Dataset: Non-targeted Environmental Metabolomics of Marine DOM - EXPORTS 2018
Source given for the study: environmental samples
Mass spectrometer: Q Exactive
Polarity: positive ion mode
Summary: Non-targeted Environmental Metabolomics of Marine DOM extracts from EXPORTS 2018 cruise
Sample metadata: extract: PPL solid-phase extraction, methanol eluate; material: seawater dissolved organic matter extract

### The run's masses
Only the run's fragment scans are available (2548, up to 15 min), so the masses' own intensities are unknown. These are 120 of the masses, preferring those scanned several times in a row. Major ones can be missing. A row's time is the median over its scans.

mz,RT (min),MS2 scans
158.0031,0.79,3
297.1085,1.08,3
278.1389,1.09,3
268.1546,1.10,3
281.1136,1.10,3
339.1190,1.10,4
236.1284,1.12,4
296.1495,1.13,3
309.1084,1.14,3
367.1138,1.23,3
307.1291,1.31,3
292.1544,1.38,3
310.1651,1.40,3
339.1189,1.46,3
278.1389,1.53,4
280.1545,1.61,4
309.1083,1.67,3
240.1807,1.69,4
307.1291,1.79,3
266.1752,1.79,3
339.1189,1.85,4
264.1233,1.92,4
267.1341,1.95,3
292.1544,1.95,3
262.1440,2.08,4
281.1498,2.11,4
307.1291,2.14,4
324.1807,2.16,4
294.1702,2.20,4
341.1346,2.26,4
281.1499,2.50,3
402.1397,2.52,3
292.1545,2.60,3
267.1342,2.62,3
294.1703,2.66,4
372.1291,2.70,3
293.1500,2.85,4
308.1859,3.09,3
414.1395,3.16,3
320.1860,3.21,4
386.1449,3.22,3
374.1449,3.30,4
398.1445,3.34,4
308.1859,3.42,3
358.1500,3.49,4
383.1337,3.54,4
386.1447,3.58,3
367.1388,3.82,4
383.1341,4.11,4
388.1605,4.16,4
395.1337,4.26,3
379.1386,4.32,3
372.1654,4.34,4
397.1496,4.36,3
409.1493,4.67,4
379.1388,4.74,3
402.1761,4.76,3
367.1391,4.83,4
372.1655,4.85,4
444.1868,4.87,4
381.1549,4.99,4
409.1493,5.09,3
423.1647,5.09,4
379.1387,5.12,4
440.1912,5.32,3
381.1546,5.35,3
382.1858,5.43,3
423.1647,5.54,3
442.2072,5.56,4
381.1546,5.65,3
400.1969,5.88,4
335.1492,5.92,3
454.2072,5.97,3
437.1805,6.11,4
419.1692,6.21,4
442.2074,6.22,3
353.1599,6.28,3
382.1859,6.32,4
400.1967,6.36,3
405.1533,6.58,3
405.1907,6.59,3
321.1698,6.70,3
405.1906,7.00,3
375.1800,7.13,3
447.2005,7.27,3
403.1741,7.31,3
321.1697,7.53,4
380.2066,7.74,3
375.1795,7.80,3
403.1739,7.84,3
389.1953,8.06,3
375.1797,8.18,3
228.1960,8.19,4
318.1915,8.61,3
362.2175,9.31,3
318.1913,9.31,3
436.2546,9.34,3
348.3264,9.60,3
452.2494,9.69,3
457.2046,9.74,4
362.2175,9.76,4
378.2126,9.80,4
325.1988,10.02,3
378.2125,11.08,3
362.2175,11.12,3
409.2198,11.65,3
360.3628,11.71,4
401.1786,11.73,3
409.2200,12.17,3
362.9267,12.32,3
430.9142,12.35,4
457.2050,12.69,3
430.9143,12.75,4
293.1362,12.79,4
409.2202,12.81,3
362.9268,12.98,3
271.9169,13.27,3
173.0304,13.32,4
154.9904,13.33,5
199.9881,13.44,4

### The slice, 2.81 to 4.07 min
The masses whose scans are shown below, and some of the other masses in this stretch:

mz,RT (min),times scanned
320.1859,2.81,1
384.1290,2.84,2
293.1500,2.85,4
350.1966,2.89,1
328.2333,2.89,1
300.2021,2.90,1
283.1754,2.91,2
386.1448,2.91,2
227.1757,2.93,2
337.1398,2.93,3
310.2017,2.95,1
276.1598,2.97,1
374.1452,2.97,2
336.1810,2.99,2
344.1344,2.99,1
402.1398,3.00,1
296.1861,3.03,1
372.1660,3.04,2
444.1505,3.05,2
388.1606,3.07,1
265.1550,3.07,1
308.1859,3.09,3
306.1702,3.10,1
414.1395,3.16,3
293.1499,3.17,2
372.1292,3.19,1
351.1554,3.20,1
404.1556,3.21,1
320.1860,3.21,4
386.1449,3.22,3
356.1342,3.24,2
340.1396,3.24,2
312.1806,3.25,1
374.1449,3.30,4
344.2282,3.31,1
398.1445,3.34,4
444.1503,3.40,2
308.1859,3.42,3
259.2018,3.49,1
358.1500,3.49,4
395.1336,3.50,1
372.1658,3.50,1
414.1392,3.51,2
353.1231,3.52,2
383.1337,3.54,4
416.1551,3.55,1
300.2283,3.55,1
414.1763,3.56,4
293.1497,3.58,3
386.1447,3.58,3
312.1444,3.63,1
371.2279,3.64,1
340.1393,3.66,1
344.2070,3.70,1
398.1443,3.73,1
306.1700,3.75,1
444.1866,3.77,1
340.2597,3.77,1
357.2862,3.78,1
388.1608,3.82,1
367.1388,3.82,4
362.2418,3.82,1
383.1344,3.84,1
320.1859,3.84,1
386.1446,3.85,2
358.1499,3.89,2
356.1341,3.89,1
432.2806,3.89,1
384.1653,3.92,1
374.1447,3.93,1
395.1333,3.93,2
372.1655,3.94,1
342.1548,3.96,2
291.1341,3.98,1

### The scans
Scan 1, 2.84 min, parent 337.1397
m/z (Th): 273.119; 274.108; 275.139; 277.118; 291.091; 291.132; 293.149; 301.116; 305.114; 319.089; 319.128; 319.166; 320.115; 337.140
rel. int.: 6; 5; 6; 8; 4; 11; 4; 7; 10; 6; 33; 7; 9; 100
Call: Losses from the precursor: H2O to 319.128, CH4O to 305.114, C2H4O2 to 277.118. Ion formula probably C16H21N2O6+. (p = 0.90)

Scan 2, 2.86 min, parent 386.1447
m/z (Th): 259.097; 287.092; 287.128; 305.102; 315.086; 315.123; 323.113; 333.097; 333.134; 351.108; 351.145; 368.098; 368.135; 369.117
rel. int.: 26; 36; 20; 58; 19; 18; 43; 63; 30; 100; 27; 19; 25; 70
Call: Composition C17H24NO9+; not identified further. (p = 1.00)

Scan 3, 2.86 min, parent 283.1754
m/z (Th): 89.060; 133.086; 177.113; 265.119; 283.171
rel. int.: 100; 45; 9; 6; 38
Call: C12H26O7, seen as [M+H]+. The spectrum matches Hexaethylene glycol, OCCOCCOCCOCCOCCOCCO (MSI level 2). Class: Organic oxygen compounds / Organooxygen compounds.

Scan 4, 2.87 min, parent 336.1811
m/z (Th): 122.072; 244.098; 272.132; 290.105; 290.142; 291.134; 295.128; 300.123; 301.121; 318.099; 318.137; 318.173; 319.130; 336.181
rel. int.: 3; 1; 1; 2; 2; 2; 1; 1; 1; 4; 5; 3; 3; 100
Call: Ion formula probably C18H26NO5+. This spectrum alone may not be enough to confirm it.

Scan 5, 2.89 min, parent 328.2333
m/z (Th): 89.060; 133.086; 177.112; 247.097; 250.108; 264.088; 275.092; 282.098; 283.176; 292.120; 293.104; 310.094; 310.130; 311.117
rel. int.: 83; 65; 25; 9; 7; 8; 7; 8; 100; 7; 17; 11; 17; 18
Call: Ion C14H34NO7+, likely [M+NH4]+ of C14H30O7; structure open. (p = 0.98) Class: Organooxygen compounds.

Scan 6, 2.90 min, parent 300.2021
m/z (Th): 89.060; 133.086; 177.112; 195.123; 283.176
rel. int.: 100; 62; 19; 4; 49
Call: Comes out with scan 3, and together they fit one molecule, C12H26O7, as [M+H]+ there and [M+NH4]+ here. Hexaethylene glycol, OCCOCCOCCOCCOCCOCCO; C12H26O7, [M+NH4]+. No standard was run. (p = 0.95). Class: Organooxygen compounds.
Structure candidates for C12H26O7 [M+NH4]+, most likely first: Hexaethylene glycol, OCCOCCOCCOCCOCCOCCO 0.95; other 0.05

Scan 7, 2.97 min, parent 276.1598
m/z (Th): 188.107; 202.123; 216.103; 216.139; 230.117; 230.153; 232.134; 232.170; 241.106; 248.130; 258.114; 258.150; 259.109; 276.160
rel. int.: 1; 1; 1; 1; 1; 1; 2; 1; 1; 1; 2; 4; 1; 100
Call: Composition C16H22NO3+; not identified further. (p = 1.00).
Structure candidates for C16H21NO3 [M+H]+, most likely first: Annotine, CC12CC34C5CCCN3CC=CC4(O)C1CC5OC2=O 0.11; O=C1CC2=C(CCCN3CCC4=CCC(O)CC423)CO1 0.04; Annotinine, CC1CC23C4CCCN2CC2OC2C13C1CC4OC1=O 0.03; other 0.82

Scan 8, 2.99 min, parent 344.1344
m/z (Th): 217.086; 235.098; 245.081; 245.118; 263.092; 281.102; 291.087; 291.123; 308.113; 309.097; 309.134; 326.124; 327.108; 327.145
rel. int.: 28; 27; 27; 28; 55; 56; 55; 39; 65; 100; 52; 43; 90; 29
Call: Composition C15H22NO8+; not identified further. (p = 1.00)

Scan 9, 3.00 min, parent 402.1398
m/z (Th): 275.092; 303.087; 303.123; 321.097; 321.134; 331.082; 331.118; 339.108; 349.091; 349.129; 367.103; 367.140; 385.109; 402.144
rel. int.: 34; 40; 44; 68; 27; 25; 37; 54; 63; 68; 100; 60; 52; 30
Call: Ion C17H24NO10+, likely [M+NH4]+ of C17H20O10; structure open. (p = 0.95)

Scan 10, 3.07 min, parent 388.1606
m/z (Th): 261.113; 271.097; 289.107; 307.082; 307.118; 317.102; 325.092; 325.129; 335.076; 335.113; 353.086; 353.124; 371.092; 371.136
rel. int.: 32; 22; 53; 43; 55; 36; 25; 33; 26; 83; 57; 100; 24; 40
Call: Ion C17H26NO9+, likely [M+NH4]+ of C17H22O9; structure open. (p = 0.98)

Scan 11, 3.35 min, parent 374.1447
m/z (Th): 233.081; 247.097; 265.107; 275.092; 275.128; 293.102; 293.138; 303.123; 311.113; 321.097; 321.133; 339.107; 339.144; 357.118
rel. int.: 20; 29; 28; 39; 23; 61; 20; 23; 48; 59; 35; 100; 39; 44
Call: Ion C16H24NO9+, likely [M+NH4]+ of C16H20O9; structure open. (p = 0.99)

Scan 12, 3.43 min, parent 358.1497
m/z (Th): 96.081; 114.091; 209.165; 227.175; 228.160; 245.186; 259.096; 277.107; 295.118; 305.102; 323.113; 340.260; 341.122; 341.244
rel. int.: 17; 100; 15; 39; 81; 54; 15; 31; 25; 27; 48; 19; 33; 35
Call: Composition C16H24NO8+; not identified further. (p = 1.00)

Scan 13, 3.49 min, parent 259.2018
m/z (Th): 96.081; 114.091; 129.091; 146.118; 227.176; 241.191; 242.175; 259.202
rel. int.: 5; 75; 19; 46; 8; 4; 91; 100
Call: Ion C13H27N2O3+, likely [M+H]+ of C13H26N2O3; structure open. (p = 0.99). Class: Fatty Acyls.
Structure candidates for C13H26N2O3 [M+H]+, most likely first: methyl 6-(6-aminohexanoylamino)hexanoate, COC(=O)CCCCCNC(=O)CCCCCN (in silico) 0.21; other 0.79

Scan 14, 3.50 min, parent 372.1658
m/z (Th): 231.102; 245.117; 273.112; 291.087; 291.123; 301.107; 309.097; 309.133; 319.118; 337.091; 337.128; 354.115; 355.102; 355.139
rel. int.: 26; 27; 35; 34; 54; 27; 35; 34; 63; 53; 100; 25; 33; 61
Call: Ion C17H26NO8+, likely [M+NH4]+ of C17H22O8; structure open. (p = 0.97)

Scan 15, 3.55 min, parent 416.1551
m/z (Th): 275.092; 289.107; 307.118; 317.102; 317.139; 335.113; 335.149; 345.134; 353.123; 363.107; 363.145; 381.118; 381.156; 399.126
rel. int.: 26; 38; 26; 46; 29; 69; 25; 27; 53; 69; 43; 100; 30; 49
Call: Ion C18H26NO10+, likely [M+NH4]+ of C18H22O10; structure open. (p = 0.98)

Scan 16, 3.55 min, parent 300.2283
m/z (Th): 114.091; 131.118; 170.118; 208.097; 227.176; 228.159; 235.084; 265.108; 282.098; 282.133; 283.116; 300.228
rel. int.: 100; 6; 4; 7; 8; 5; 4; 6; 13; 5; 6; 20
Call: Ion C15H30N3O3+, likely [M+H]+ of C15H29N3O3; structure open. (p = 0.94) Class: Carboxylic acids and derivatives.

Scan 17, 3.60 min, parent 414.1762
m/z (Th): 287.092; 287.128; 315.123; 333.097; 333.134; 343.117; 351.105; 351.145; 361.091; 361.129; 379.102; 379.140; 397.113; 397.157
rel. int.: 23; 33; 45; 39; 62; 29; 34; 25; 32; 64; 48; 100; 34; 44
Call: Ion C19H28NO9+, likely [M+NH4]+ of C19H24O9; structure open. (p = 0.98)

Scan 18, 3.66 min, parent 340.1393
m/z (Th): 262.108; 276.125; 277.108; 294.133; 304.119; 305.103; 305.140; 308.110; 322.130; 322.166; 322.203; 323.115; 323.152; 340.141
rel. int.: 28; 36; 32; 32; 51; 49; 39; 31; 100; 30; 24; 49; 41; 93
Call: Composition C16H22NO7+; not identified further. (p = 1.00)

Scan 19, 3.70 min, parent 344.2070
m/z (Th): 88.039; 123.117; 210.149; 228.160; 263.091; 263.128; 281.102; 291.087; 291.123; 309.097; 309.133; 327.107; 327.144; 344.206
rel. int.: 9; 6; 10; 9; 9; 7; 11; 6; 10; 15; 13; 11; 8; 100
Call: Likely calcium adduct ion: CaC12H33N4O3Na+. (p = 0.71)

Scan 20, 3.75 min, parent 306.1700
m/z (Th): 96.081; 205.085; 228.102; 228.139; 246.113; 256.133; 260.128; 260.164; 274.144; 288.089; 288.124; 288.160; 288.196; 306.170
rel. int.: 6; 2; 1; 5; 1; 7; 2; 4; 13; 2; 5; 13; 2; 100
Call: Ion C17H24NO4+, likely [M+H]+ of C17H23NO4; structure open. (p = 0.87)

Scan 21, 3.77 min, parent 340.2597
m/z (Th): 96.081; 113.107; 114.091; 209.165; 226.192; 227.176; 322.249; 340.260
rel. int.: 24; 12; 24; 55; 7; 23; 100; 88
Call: Composition C18H34N3O3+; not identified further. (p = 0.99) Class: Lactams.

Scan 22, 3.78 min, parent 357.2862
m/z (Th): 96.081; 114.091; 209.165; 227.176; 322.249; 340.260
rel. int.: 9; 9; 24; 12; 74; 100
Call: Composition C18H37N4O3+; not identified further. (p = 0.93).
Structure candidates, most likely first: O=C1CCCCCNC(=O)CCCCCNC(=O)CCCCCN1 as [M+NH4]+ 0.22; NCCCCCC(=O)NCCCCCC(=O)NCCCCCC(N)=O as [M+H]+ (in silico) 0.05; other 0.73

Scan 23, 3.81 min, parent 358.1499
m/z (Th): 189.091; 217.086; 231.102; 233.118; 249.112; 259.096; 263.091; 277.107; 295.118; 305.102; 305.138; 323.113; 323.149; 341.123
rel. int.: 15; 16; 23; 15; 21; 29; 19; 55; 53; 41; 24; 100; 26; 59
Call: Composition C16H24NO8+; not identified further. (p = 1.00)

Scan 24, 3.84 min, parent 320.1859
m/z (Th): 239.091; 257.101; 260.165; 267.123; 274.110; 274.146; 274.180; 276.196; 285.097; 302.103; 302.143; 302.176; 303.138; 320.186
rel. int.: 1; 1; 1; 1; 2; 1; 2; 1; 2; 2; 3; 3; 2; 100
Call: Losses from the precursor: H2O to 302.176, CO2 to 276.196, CH2O2 to 274.180, C2H4O2 to 260.165. Ion formula probably C18H26NO4+.

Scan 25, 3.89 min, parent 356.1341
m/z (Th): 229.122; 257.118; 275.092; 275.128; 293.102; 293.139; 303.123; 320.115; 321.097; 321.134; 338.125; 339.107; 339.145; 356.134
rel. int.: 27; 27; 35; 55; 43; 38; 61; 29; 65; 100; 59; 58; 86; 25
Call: Losses from the precursor: NH3 to 339.107, H2O + NH3 to 321.097. Composition C16H22NO8+; not identified further. (p = 0.94)

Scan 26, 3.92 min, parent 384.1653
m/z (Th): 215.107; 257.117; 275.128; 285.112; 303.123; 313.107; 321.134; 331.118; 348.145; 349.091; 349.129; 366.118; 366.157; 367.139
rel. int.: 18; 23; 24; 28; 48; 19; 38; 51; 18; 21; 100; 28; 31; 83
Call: Composition C18H26NO8+; not identified further. (p = 1.00)

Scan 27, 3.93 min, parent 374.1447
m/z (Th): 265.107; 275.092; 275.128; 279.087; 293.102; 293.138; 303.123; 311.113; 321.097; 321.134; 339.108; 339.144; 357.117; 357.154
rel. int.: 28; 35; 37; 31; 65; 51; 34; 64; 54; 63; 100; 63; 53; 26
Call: Ion C16H24NO9+, likely [M+NH4]+ of C16H20O9; structure open. (p = 0.98)

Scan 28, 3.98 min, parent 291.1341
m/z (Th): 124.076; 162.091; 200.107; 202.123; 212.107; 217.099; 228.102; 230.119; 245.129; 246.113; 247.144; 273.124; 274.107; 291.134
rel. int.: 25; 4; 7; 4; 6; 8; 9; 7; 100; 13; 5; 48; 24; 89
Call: Composition C15H19N2O4+; not identified further. (p = 1.00)

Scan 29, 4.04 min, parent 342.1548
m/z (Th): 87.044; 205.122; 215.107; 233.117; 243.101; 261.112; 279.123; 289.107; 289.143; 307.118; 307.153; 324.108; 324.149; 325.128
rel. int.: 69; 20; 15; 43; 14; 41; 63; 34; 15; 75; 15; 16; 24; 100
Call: Ion C16H24NO7+, likely [M+NH4]+ of C16H20O7; structure open. (p = 0.95)

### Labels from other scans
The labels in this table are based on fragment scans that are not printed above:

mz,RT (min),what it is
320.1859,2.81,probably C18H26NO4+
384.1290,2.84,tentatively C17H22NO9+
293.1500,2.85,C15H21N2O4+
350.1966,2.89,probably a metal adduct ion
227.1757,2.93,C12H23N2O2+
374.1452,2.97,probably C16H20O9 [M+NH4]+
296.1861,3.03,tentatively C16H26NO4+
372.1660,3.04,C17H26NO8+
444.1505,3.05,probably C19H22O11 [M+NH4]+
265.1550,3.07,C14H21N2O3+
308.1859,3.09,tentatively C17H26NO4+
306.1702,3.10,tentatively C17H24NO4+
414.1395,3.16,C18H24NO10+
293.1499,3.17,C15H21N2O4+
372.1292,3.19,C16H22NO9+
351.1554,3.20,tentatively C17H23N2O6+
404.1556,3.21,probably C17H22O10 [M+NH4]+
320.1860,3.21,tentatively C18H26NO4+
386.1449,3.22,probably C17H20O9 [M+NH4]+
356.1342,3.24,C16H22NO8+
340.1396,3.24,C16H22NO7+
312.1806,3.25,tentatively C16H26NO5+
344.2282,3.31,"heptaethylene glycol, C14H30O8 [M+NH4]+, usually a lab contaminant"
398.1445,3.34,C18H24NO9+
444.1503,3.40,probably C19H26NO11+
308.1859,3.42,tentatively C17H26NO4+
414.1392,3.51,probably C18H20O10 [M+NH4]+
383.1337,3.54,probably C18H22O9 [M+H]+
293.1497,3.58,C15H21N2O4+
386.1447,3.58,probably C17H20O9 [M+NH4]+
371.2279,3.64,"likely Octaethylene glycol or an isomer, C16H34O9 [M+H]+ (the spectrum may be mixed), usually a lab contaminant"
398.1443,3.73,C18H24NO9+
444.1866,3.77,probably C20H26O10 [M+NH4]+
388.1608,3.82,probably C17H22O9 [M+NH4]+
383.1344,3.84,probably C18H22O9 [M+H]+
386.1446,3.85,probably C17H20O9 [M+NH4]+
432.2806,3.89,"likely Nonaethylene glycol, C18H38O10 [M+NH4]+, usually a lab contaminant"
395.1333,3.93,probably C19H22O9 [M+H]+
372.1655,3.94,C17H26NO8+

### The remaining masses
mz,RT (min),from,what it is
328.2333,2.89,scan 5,probably C14H30O7 [M+NH4]+
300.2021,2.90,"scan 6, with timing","probably [M+NH4]+ of the molecule that gives 283.1754 (putatively Hexaethylene glycol), usually a lab contaminant"
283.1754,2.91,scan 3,"putatively Hexaethylene glycol, C12H26O7 [M+H]+, usually a lab contaminant"
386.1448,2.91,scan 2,C17H24NO9+
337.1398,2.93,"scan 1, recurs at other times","tentatively C16H21N2O6+ (perhaps background, or a peak's tail)"
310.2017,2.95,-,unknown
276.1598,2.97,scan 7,C16H22NO3+
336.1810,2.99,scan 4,tentatively C18H26NO5+
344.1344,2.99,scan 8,C15H22NO8+
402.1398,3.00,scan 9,probably C17H20O10 [M+NH4]+
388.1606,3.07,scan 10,probably C17H22O9 [M+NH4]+
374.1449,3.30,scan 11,probably C16H20O9 [M+NH4]+
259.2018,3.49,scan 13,probably C13H26N2O3 [M+H]+
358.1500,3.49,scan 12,C16H24NO8+
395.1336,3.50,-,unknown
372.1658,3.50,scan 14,probably C17H22O8 [M+NH4]+
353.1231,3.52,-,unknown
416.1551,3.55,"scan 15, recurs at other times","probably C18H22O10 [M+NH4]+ (perhaps background, or a peak's tail)"
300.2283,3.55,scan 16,probably C15H29N3O3 [M+H]+
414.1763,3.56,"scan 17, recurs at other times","probably C19H24O9 [M+NH4]+ (perhaps background, or a peak's tail)"
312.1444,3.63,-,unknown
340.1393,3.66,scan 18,C16H22NO7+
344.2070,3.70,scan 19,probably a calcium adduct ion
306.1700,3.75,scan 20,probably C17H23NO4 [M+H]+
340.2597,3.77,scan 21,C18H34N3O3+
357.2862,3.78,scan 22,C18H37N4O3+
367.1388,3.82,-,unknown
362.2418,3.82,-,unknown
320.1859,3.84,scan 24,tentatively C18H26NO4+
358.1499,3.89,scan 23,C16H24NO8+
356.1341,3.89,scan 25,C16H22NO8+
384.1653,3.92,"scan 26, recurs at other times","C18H26NO8+ (perhaps background, or a peak's tail)"
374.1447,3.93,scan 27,probably C16H20O9 [M+NH4]+
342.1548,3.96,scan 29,probably C16H20O7 [M+NH4]+
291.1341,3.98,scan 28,C15H19N2O4+

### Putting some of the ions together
- At 2.91 min, 2 masses probably come from one molecule, putatively Hexaethylene glycol (C12H26O7), usually a lab contaminant: 283.1754 [M+H]+ and 300.2021 [M+NH4]+.